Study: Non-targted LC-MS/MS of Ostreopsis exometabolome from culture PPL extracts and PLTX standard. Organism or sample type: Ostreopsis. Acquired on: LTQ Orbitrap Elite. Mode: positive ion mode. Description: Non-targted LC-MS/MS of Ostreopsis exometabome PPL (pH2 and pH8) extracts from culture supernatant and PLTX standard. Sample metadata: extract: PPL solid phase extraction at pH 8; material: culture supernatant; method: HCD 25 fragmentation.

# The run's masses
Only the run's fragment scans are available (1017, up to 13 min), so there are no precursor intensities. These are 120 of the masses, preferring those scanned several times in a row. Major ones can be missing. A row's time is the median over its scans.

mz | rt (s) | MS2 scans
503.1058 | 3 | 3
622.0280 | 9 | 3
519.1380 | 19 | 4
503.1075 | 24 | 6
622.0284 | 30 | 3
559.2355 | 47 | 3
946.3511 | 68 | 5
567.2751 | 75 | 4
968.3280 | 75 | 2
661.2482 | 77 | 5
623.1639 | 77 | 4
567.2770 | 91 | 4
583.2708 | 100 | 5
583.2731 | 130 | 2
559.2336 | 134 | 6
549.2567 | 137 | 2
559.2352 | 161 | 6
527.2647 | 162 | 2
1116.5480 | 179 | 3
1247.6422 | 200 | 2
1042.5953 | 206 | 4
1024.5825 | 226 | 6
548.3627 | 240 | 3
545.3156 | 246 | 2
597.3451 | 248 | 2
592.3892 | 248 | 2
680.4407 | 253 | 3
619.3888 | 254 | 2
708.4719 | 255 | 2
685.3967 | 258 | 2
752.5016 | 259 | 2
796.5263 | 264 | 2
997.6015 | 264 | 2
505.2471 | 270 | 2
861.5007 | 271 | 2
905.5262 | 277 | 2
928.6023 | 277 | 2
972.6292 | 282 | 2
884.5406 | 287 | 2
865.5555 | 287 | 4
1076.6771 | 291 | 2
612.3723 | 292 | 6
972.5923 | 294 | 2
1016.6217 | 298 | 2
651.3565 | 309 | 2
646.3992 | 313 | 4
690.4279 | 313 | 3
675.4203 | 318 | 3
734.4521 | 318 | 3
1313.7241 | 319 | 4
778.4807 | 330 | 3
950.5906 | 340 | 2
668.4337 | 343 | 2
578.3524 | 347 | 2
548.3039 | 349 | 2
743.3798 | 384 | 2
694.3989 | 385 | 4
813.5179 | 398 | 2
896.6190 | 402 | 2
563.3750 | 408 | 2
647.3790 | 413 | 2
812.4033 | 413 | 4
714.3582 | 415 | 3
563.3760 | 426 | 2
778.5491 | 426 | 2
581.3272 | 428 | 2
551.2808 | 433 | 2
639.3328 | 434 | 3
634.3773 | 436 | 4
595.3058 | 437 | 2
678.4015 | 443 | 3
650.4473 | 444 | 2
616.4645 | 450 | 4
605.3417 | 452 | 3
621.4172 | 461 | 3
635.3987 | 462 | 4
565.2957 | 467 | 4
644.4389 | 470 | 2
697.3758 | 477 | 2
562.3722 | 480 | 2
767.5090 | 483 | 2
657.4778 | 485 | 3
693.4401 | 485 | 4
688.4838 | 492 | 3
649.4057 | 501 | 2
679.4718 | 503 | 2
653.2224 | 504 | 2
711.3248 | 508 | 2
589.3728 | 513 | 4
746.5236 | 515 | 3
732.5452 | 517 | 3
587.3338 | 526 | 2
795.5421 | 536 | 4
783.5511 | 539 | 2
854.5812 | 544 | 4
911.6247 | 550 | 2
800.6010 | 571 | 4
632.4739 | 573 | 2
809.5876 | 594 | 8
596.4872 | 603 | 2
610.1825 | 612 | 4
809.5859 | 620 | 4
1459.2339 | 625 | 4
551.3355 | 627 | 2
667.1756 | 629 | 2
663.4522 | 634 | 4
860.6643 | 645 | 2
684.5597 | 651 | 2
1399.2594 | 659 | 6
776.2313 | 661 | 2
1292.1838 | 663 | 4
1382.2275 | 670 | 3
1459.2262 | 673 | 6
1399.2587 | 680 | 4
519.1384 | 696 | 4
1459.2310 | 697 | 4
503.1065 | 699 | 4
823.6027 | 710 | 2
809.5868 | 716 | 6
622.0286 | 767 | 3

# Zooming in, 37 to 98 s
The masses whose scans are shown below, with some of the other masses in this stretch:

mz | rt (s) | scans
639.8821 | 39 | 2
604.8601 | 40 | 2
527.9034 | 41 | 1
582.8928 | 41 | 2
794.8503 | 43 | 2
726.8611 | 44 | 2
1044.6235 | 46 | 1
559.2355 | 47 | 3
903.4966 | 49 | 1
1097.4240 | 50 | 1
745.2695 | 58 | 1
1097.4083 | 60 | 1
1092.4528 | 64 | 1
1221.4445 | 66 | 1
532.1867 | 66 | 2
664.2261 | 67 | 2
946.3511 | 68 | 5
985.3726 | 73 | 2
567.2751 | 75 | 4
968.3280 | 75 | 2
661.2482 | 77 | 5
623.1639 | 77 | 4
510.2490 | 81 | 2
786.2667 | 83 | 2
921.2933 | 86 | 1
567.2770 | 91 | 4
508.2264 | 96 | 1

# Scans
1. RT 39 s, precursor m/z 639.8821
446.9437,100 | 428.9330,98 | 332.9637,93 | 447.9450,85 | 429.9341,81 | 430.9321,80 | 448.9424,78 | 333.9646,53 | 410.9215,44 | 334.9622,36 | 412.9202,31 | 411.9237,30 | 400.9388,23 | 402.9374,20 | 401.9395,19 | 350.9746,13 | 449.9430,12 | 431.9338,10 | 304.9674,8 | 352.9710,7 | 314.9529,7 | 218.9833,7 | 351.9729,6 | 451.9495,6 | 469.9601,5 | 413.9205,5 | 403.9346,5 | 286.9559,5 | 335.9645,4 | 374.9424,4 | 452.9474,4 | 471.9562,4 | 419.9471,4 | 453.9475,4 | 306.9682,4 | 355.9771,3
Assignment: Reads as inorganic or metal-containing ion.

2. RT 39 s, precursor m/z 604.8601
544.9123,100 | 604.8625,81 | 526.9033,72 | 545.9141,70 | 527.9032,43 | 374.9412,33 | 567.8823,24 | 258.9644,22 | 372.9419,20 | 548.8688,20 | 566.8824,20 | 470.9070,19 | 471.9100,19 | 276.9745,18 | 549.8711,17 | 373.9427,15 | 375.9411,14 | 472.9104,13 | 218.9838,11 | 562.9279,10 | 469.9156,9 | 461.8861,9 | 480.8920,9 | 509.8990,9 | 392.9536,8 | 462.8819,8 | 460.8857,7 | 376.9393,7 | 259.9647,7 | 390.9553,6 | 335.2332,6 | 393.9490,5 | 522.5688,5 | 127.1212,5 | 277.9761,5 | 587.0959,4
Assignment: Reads as inorganic or metal-containing ion.

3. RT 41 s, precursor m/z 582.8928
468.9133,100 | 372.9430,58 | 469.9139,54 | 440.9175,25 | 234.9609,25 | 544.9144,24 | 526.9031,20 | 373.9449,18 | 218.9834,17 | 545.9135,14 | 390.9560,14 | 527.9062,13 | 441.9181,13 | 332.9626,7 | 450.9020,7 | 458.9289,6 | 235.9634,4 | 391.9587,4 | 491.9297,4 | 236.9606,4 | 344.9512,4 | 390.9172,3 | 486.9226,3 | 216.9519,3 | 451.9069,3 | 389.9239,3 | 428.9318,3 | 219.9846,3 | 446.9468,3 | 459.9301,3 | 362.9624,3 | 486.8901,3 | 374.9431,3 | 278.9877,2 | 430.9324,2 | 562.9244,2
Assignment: Reads as inorganic or metal-containing ion.

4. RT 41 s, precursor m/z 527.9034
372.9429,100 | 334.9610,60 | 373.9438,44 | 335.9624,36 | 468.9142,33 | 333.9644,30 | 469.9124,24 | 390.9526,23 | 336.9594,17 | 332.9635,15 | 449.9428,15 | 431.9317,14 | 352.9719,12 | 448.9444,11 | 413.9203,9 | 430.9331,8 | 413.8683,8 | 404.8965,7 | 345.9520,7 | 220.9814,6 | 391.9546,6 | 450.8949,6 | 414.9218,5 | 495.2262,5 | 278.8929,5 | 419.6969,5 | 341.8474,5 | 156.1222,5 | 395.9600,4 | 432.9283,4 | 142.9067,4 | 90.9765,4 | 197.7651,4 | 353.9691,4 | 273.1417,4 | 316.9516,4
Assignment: Reads as inorganic or metal-containing ion.

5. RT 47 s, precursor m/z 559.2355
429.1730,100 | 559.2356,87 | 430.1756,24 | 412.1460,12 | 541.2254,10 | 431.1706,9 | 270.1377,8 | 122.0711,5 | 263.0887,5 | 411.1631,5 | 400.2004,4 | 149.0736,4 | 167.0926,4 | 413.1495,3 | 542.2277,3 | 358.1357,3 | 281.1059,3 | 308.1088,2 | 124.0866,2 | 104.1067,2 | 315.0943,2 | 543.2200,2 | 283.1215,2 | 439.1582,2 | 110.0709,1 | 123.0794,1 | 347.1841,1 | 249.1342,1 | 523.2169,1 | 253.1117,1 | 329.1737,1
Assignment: Ion formula probably C23H39N6O6S2+.
Structure candidates for C23H38N6O6S2 [M+H]+, most likely first:
CC(=C(CCO)SSCCNC(=O)CCNC(=O)C(O)C(C)(C)CO)N(C=O)Cc1cnc(C)nc1N (in silico) (14%)
other (86%)
Annotated peaks:
559.2356 precursor
541.2254 C23H37N6O5S2+ (H2O lost)
431.1706 C16H27N6O6S+
429.1730 C17H29N6O3S2+
412.1460 C17H26N5O3S2+
122.0711 C6H8N3+

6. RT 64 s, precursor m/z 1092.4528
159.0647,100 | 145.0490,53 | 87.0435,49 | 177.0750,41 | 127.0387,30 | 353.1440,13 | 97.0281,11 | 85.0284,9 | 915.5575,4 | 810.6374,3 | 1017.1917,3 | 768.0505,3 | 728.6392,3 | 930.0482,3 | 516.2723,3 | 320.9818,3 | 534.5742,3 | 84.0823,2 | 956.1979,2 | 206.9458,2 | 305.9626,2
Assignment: Small ions: 87.0435 C4H7O2+, 85.0284 C4H5O2+.

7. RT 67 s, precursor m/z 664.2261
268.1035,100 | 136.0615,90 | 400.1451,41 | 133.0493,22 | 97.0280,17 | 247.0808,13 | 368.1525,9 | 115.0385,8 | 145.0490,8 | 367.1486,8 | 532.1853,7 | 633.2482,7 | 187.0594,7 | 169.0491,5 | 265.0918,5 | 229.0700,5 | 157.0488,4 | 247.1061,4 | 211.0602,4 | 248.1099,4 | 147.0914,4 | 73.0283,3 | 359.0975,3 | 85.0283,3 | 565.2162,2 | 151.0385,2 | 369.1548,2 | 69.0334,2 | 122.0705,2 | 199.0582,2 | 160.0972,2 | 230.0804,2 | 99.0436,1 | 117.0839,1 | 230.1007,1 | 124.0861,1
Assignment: Small ions: 136.0615 C5H6N5+, 115.0385 C5H7O3+. Commonly read as 136.0615 (protonated adenine), though other structures fit.

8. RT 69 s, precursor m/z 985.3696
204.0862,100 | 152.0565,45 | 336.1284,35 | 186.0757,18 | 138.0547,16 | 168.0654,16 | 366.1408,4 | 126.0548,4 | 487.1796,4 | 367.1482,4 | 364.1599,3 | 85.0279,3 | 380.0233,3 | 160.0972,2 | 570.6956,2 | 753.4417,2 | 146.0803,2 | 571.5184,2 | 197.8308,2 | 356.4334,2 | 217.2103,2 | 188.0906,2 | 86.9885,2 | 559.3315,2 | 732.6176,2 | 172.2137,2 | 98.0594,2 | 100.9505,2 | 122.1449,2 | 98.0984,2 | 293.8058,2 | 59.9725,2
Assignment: Ion formula probably C37H65N2O28+. Class: Organooxygen compounds.
Annotated peaks:
336.1284 C13H22NO9+
204.0862 C8H14NO5+
186.0757 C8H12NO4+
168.0654 C8H10NO3+
138.0547 C7H8NO2+
126.0548 C6H8NO2+

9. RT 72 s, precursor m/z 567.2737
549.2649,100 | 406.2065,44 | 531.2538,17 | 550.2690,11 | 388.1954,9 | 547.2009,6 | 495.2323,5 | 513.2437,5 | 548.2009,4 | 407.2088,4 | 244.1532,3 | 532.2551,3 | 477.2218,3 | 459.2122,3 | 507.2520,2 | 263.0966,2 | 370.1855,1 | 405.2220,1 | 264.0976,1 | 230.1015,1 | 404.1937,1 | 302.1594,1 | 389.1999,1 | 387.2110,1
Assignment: Ion formula probably C24H43N2O13+.
Annotated peaks:
549.2649 C24H41N2O12+ (H2O lost)
531.2538 C24H39N2O11+ (2 H2O lost)
513.2437 C24H37N2O10+ (3 H2O lost)
495.2323 C24H35N2O9+
406.2065 C18H32NO9+
388.1954 C18H30NO8+

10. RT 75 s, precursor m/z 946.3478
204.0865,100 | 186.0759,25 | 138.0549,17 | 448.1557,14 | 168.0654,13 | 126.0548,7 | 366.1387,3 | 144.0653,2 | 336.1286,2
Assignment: Small ions: 168.0654 C8H10NO3+, 138.0549 C7H8NO2+, 126.0548 C6H8NO2+.

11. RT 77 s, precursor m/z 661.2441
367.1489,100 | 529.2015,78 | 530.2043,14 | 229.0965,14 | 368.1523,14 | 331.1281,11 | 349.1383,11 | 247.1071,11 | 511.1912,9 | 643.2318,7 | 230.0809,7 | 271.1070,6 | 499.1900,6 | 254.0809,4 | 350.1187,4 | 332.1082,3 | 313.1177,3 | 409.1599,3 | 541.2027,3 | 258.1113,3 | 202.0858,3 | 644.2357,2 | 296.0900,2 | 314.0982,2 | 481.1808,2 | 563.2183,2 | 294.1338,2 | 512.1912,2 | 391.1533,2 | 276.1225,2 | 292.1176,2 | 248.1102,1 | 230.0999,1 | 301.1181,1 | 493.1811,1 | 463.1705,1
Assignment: Mass differences fit C5H8O4 to 529.2015.

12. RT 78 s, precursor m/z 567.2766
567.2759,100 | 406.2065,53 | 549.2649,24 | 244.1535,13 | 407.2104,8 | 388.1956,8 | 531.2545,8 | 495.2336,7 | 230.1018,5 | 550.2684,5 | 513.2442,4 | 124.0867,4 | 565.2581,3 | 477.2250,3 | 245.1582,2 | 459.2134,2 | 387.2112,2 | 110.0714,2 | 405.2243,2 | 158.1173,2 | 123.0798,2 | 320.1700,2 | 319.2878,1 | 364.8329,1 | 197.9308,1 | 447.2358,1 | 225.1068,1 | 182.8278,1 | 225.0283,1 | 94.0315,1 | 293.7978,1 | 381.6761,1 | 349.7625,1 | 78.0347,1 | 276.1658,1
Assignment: Mass differences fit H2O to 549.2649, 2 H2O to 531.2545. Small ions: 124.0867 C6H10N3+.

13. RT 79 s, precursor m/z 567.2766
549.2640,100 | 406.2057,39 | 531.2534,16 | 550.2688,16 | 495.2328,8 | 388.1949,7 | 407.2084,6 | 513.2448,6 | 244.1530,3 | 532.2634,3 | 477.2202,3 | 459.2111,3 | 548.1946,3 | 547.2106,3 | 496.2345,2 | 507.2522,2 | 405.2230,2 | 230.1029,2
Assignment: Ion formula probably C24H43N2O13+.
Annotated peaks:
549.2640 C24H41N2O12+ (H2O lost)
531.2534 C24H39N2O11+ (2 H2O lost)
513.2448 C24H37N2O10+ (3 H2O lost)
495.2328 C24H35N2O9+
406.2057 C18H32NO9+
388.1949 C18H30NO8+

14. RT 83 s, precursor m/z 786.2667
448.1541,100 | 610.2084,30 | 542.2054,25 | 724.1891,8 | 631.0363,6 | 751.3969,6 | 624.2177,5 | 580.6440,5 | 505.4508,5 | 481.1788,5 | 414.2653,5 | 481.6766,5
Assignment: Ion formula probably C31H48NO22+. This scan alone may not settle the call.

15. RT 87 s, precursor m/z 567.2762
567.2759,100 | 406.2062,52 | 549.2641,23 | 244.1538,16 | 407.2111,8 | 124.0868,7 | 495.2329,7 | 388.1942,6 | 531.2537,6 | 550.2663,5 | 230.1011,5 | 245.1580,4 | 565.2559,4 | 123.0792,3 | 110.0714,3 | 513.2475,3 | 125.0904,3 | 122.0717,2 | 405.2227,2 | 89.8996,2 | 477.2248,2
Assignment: Mass differences fit H2O to 549.2641, 2 H2O to 531.2537. Small ions: 124.0868 C6H10N3+. Candidate ion formulas, none certain: C31H37F2N4O4+, score 0.12.

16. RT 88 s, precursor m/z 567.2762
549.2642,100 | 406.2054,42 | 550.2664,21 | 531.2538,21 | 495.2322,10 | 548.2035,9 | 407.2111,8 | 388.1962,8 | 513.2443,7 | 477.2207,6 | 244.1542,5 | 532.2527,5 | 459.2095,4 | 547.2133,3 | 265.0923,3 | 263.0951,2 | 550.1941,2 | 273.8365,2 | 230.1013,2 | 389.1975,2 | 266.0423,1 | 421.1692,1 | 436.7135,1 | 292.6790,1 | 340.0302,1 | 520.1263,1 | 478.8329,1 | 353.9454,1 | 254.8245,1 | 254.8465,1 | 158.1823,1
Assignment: Ion formula probably C24H43N2O13+.
Annotated peaks:
549.2642 C24H41N2O12+ (H2O lost)
531.2538 C24H39N2O11+ (2 H2O lost)
513.2443 C24H37N2O10+ (3 H2O lost)
495.2322 C24H35N2O9+
477.2207 C24H33N2O8+
406.2054 C18H32NO9+
388.1962 C18H30NO8+
244.1542 C12H22NO4+

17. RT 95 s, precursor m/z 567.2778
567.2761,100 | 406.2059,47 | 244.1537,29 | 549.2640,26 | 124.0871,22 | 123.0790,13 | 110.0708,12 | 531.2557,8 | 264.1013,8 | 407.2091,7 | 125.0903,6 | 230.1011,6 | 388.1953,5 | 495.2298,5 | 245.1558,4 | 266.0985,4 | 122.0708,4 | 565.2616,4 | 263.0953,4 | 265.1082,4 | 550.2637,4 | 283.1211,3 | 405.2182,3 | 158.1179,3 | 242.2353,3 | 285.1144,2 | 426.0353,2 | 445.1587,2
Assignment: Mass differences fit 2 H2O to 531.2557. Small ions: 158.1179 C8H16NO2+, 122.0708 C6H8N3+, 110.0708 C5H8N3+. Commonly read as 110.0708 (histidine immonium), though other structures fit.

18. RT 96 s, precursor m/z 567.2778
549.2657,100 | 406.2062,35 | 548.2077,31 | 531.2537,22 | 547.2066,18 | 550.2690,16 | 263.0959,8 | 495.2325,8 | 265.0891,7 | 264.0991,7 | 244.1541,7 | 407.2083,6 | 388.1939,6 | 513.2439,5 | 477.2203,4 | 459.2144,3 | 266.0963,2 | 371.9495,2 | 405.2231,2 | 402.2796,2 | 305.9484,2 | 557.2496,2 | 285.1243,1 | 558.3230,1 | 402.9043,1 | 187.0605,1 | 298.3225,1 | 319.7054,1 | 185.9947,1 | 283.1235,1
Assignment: Ion formula probably C24H43N2O13+.
Annotated peaks:
549.2657 C24H41N2O12+ (H2O lost)
531.2537 C24H39N2O11+ (2 H2O lost)
513.2439 C24H37N2O10+ (3 H2O lost)
495.2325 C24H35N2O9+
406.2062 C18H32NO9+
244.1541 C12H22NO4+

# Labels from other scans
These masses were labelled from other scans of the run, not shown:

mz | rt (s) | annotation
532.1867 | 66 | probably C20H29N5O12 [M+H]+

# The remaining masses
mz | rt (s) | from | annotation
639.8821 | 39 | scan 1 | probably an inorganic or metal-containing ion
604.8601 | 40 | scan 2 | probably an inorganic or metal-containing ion
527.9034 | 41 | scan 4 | probably an inorganic or metal-containing ion
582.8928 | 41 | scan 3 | probably an inorganic or metal-containing ion
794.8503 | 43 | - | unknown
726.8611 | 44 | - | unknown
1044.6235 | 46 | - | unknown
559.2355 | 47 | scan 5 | tentatively C23H39N6O6S2+
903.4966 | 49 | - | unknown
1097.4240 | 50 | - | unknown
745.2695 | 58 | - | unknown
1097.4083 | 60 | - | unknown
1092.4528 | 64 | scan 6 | unknown
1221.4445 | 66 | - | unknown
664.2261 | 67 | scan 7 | unknown
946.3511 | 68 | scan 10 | unknown
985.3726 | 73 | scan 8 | tentatively C37H65N2O28+
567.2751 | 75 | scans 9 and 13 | tentatively C24H43N2O13+
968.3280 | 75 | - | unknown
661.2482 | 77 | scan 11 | unknown
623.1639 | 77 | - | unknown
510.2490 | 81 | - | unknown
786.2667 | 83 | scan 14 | tentatively C31H48NO22+
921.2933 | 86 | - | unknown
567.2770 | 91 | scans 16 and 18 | tentatively C24H43N2O13+
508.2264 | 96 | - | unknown